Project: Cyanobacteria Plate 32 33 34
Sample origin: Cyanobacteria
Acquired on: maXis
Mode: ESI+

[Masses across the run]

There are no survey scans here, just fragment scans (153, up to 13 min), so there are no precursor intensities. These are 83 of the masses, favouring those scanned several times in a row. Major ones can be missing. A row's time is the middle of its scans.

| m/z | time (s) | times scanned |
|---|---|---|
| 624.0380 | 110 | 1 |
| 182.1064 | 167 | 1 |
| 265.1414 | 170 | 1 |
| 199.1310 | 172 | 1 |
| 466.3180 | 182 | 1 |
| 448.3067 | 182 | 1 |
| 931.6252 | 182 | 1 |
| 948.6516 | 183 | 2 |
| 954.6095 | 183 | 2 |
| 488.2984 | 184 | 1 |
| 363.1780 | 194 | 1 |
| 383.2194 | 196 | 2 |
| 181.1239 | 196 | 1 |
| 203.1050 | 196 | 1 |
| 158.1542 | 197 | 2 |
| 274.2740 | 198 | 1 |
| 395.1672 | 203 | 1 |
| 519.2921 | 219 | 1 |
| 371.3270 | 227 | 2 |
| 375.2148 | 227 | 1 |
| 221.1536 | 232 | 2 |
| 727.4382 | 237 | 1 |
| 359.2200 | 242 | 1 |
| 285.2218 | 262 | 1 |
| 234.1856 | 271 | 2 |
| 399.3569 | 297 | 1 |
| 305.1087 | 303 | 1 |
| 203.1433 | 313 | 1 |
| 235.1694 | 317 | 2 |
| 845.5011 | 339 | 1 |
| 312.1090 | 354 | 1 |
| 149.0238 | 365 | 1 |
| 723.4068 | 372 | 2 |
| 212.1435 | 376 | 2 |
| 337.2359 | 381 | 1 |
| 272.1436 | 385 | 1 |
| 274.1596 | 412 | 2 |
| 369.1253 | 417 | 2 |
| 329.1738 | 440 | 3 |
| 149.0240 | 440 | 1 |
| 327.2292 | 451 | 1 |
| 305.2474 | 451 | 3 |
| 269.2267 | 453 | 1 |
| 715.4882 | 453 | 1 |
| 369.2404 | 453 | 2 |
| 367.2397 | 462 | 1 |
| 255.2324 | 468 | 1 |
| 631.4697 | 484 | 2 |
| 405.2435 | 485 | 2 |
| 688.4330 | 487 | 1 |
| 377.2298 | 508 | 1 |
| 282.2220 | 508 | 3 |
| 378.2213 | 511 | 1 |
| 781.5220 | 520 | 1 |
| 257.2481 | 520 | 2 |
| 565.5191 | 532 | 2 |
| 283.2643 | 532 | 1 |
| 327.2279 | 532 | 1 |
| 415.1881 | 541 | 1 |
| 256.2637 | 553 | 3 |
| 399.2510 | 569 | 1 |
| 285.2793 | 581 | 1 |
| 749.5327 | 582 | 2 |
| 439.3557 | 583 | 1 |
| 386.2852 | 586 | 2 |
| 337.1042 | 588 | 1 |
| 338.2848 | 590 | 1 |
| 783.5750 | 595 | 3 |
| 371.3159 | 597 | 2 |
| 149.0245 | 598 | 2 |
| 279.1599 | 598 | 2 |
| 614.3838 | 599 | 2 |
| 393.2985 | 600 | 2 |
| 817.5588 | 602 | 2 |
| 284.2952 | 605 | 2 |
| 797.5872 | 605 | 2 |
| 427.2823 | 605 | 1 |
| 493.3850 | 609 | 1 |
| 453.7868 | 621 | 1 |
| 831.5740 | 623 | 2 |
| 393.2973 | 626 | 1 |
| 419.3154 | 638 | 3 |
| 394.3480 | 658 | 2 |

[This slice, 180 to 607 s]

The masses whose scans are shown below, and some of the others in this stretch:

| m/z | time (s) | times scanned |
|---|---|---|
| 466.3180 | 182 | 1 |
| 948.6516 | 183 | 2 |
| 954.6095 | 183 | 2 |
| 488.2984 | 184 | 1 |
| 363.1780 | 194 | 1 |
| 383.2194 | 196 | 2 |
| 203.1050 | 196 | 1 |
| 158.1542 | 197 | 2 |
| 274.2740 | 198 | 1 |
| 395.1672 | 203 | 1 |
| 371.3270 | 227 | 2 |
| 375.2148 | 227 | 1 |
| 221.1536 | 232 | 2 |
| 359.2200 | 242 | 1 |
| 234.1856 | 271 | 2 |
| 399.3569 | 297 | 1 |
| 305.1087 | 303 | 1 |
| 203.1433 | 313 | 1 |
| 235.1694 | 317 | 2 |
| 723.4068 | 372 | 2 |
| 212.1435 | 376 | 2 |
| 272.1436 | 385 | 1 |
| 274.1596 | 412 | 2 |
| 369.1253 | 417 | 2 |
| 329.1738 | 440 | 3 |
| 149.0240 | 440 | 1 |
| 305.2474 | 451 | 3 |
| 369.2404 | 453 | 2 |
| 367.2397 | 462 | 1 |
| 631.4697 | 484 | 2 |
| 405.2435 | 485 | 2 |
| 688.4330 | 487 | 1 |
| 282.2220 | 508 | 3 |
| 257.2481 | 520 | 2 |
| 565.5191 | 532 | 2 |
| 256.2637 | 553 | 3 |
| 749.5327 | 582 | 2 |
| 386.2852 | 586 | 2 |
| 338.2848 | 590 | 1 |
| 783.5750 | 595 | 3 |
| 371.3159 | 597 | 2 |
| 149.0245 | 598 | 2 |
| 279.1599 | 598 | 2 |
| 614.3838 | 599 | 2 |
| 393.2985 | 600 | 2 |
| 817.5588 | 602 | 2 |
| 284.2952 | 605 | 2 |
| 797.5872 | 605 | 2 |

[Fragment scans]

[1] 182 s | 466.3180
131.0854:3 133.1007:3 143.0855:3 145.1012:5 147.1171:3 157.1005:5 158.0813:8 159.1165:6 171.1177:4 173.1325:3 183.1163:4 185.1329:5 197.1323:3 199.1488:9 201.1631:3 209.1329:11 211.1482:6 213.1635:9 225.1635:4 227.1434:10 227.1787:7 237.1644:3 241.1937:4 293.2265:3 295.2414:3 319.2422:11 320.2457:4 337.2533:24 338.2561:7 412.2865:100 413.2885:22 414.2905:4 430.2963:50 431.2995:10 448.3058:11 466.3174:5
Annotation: The precursor loses H2O (water) to 448.3058, H4O2 (two waters) to 430.2963. glycocholic acid, C26H43NO6, [M+H]+, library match (level 2). SMILES CC(CCC(=O)NCC(=O)O)C1CCC2C3C(O)CC4CC(O)CCC4(C)C3CC(O)C12C

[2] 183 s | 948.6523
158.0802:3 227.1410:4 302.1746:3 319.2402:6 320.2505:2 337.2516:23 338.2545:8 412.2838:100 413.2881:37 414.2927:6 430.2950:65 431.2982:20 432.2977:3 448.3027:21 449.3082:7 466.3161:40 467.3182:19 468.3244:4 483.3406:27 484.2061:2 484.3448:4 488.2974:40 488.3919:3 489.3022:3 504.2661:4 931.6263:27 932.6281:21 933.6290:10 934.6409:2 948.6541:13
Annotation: Appears at about the same time as scan 1, and the two masses fit one molecule, C26H43NO6, as [M+H]+ there and [2M+NH4]+ here. Losses from the precursor: NH3 to 931.6263. [2M+NH4]+ of C26H43NO6; a weak lead is glycocholic acid, CC(CCC(=O)NCC(=O)O)C1CCC2C3C(O)CC4CC(O)CCC4(C)C3CC(O)C12C or something close to it. This ion alone may not settle the call. (p = 0.62)

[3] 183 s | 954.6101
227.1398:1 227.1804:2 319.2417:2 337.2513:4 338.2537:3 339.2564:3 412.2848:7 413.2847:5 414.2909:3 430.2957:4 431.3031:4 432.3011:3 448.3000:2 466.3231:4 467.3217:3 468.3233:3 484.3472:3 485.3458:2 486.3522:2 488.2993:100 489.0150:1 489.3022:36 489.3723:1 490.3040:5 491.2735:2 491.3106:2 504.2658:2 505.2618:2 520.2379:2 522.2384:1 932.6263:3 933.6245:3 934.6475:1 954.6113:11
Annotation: Best ion formula, uncertain: C52H86N2NaO12+. The selected precursor is its M+1 isotope peak. (p = 0.62)

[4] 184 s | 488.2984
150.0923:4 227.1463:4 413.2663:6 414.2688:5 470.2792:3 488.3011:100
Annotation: Comes out with scan 1, and the two masses fit one molecule, C26H43NO6, as [M+H]+ there and [M+Na]+ here. Losses from the precursor: C2H5NO2 to 413.2663. [M+Na]+ of C26H43NO6; a weak lead is glycocholic acid, CC(CCC(=O)NCC(=O)O)C1CCC2C3C(O)CC4CC(O)CCC4(C)C3CC(O)C12C or something close to it.

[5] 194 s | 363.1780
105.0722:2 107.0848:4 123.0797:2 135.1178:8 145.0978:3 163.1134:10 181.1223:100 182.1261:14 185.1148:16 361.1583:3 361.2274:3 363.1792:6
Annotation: Fragments: 181.1223 C11H17O2+, 135.1178 C10H15+. Best ion formula, uncertain: C20H27O6+. (p = 0.78)

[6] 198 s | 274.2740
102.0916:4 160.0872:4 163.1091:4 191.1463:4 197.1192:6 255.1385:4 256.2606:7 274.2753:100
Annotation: Ion formula C16H36NO2+; adduct and structure open.

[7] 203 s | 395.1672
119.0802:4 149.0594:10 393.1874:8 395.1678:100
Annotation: Ion formula C18H28NaO8+; adduct and structure open. This ion alone may not settle the call.

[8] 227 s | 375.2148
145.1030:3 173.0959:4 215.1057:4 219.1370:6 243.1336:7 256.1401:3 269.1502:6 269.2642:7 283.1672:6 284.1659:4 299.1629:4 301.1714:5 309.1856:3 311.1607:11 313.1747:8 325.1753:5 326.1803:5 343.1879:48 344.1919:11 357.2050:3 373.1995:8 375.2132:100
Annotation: Losses from the precursor: CH4O to 343.1879. Best ion formula, uncertain: C20H32NaO5+. A better scan would help confirm this. (p = 0.66)

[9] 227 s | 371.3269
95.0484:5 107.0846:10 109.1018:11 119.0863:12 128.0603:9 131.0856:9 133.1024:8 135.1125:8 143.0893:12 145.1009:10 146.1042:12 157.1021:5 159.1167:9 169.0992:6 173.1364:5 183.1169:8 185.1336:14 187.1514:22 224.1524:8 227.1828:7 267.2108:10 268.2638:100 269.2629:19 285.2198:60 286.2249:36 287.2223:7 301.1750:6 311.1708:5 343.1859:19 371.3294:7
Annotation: Ion formula C21H43N2O3+; adduct and structure open. A better scan would help confirm this. (p = 0.97)

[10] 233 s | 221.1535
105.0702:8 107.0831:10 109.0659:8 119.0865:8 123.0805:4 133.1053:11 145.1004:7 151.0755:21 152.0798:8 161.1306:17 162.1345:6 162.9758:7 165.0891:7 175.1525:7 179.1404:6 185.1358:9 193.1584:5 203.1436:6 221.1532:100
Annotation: Losses from the precursor: H2O to 203.1436, CO to 193.1584. Best ion formula, uncertain: C14H21O2+. The call may need more than this one scan.

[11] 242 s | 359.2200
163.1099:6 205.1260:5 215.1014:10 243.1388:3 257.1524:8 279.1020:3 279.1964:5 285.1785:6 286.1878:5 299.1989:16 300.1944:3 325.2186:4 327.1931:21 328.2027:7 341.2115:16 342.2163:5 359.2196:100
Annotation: Losses from the precursor: CH4O to 327.1931, C2H4O2 to 299.1989. Best ion formula, uncertain: C22H31O4+. A better scan would help confirm this. (p = 0.83).
Candidates, with the chance of each:
- C=C1CC23CC1CCC2C1(C(=O)OC)CCC(=C)C(C)C1C3C(=O)OC as [M+H]+: 0.09
- Guanacastepene E, CC(=O)OC1C(=O)C2C3OCC4=C3C(C)(CCC4O)CCC2(C)C1C(C)C as [M+H-H2O]+: 0.06
- COC(=O)C=C1CC2C3CCC(=O)C3(C)CCC2C2(C)CCC(=O)CC12 as [M+H]+: 0.04
- other: 0.81

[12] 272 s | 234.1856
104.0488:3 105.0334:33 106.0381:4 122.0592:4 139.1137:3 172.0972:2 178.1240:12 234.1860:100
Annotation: Peaks explained: 122.0592 C7H8NO+, 105.0334 C7H5O+, 104.0488 C7H6N+. Tentatively N,N-dibutylbenzamide, CCCCN(CCCC)C(=O)c1ccccc1 (C15H23NO, [M+H]+). (p = 0.51).
Candidates for C15H23NO [M+H]+, with the chance of each:
- N,N-dibutylbenzamide, CCCCN(CCCC)C(=O)c1ccccc1: 0.51
- other: 0.49

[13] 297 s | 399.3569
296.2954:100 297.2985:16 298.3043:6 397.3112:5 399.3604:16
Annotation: [M+H]+ of C23H46N2O3; probably pendecamaine, CCCCCCCCCCCCCCCC(=O)NCCC[N+](C)(C)CC(=O)[O-] or a near isomer. (p = 0.80)

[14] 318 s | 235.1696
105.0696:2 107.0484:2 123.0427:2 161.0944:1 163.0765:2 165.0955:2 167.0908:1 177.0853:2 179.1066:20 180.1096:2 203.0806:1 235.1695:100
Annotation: Losses from the precursor: C4H8 to 179.1066. [M+H]+ of C15H22O2, probably 3,5-Ditert-butyl-4-hydroxybenzaldehyde, CC(C)(C)c1cc(C=O)cc(C(C)(C)C)c1O. A better scan would help confirm this. (p = 0.85).
Candidates for C15H22O2 [M+H]+, with the chance of each:
- 3,5-Ditert-butyl-4-hydroxybenzaldehyde, CC(C)(C)c1cc(C=O)cc(C(C)(C)C)c1O: 0.85
- 3,5-Di-tert-butylsalicylaldehyde, CC(C)(C)c1cc(C=O)c(O)c(C(C)(C)C)c1: 0.04
- other: 0.11

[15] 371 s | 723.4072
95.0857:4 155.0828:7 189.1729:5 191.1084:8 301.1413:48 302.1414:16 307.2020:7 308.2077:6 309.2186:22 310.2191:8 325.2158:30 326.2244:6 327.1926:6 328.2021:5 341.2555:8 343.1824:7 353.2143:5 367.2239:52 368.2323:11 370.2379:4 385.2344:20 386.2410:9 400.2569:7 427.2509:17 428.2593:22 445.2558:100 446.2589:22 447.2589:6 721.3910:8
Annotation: Assigned product ions: 427.2509 C19H39O10+, 385.2344 C22H34NaO4+, 367.2239 C22H32NaO3+, 309.2186 C20H30NaO+. Best ion formula, uncertain: C40H60NaO10+. (p = 0.65)

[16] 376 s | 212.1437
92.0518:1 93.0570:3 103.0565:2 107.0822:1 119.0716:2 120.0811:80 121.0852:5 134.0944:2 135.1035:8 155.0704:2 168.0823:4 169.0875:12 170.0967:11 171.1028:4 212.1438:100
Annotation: Losses from the precursor: C3H6 to 170.0967. Fragments: 170.0967 C12H12N+, 120.0811 C8H10N+. Tentatively N-phenyl-4-propan-2-ylaniline, CC(C)c1ccc(Nc2ccccc2)cc1 (C15H17N, [M+H]+). (p = 0.67). Likely class: Benzene and substituted derivatives.
Candidates for C15H17N [M+H]+, with the chance of each:
- N-phenyl-4-propan-2-ylaniline, CC(C)c1ccc(Nc2ccccc2)cc1: 0.67
- other: 0.33

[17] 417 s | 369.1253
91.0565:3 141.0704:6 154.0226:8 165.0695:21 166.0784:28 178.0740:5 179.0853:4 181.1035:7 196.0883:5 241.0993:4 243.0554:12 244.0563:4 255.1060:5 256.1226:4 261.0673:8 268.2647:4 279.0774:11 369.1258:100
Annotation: Assigned product ions: 279.0774 C14H16O4P+, 261.0673 C14H14O3P+, 165.0695 C13H9+, 141.0704 C11H9+. Likely formula C21H21O4P ([M+H]+, ion C21H22O4P+). (p = 0.95). Likely class: Organic phosphoric acids and derivatives.
Candidates for C21H21O4P [M+H]+, with the chance of each:
- Tri-o-tolyl phosphate, Cc1ccccc1OP(=O)(Oc1ccccc1C)Oc1ccccc1C: 0.21
- Tris(4-methylphenyl) phosphate, Cc1ccc(OP(=O)(Oc2ccc(C)cc2)Oc2ccc(C)cc2)cc1: 0.15
- Tri-m-Tolyl Phosphate, Cc1cccc(OP(=O)(Oc2cccc(C)c2)Oc2cccc(C)c2)c1: 0.11
- Cc1ccc(OP(=O)(Oc2cccc(C)c2)Oc2cccc(C)c2)cc1: 0.03
- other: 0.50

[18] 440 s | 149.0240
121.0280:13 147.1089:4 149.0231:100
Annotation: Losses from the precursor: CO to 121.0280. Best ion formula, uncertain: C8H5O3+. Possibly formed in the source. (p = 0.52)

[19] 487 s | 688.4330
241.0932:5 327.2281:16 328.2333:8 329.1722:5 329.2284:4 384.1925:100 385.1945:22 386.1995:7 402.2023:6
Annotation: Ranked ion formulas (unconfirmed): C39H63NO7P+ 0.11.

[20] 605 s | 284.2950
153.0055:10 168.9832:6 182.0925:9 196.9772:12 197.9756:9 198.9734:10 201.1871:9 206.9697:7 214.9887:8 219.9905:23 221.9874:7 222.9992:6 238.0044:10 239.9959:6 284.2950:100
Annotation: Best ion formula, uncertain: C18H38NO+.

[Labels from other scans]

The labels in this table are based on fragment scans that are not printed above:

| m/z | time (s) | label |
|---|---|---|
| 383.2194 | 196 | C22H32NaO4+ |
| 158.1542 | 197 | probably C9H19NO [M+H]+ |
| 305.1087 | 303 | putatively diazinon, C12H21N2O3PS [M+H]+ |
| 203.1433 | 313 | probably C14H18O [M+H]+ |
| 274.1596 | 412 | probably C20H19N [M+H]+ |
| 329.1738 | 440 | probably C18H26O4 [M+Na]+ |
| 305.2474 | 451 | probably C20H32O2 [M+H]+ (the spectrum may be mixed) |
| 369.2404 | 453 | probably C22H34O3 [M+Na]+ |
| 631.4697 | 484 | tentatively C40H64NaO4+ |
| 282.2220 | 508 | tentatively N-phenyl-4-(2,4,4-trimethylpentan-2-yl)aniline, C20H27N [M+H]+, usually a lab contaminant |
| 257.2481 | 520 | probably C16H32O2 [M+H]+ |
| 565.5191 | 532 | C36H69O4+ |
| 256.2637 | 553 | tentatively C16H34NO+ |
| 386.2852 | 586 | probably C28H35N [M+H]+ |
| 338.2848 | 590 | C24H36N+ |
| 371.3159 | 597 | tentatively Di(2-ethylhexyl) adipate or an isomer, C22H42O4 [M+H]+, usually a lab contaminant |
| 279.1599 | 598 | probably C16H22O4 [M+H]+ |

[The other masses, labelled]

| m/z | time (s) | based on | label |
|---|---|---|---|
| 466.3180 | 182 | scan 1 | putatively glycocholic acid, C26H43NO6 [M+H]+ |
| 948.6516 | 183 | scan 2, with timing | probably [2M+NH4]+ of the molecule that gives 466.3180 (putatively glycocholic acid) |
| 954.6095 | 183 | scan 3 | perhaps an isotope peak of C52H86N2NaO12+ |
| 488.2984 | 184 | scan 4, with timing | probably [M+Na]+ of the molecule that gives 466.3180 (putatively glycocholic acid) |
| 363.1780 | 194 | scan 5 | tentatively C20H27O6+ |
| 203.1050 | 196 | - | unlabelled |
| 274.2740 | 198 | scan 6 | probably C16H36NO2+ |
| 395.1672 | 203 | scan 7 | probably C18H28NaO8+ |
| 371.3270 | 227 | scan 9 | probably C21H43N2O3+ |
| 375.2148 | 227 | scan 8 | tentatively C20H32NaO5+ |
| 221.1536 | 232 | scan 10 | tentatively C14H21O2+ |
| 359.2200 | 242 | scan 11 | tentatively C22H31O4+ |
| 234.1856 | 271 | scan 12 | tentatively N,N-dibutylbenzamide, C15H23NO [M+H]+, usually a lab contaminant |
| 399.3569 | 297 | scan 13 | likely pendecamaine or an isomer, C23H46N2O3 [M+H]+, usually a lab contaminant |
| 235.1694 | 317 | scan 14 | likely 3,5-Ditert-butyl-4-hydroxybenzaldehyde, C15H22O2 [M+H]+, usually a lab contaminant |
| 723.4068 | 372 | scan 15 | tentatively C40H60NaO10+ |
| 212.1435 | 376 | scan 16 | tentatively N-phenyl-4-propan-2-ylaniline, C15H17N [M+H]+, usually a lab contaminant |
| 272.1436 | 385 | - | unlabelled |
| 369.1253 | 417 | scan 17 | probably C21H21O4P [M+H]+ |
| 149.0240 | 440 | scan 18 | tentatively C8H5O3+ |
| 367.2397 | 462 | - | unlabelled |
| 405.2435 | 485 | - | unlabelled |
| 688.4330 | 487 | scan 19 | unlabelled |
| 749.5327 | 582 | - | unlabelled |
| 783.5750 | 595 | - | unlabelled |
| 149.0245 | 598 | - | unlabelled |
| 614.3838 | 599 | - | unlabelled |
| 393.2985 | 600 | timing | probably [M+Na]+ of the molecule that gives 371.3159 (tentatively Di(2-ethylhexyl) adipate or an isomer), usually a lab contaminant |
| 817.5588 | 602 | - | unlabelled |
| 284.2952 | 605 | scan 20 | tentatively C18H38NO+ |
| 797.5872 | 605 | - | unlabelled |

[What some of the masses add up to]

- At 182 s, 3 masses probably come from one molecule, putatively glycocholic acid (C26H43NO6): 466.3180 [M+H]+, 488.2984 [M+Na]+ and 948.6516 [2M+NH4]+.
- At 597 s, 2 masses probably come from one molecule, tentatively Di(2-ethylhexyl) adipate or an isomer (C22H42O4), usually a lab contaminant: 371.3159 [M+H]+ and 393.2985 [M+Na]+.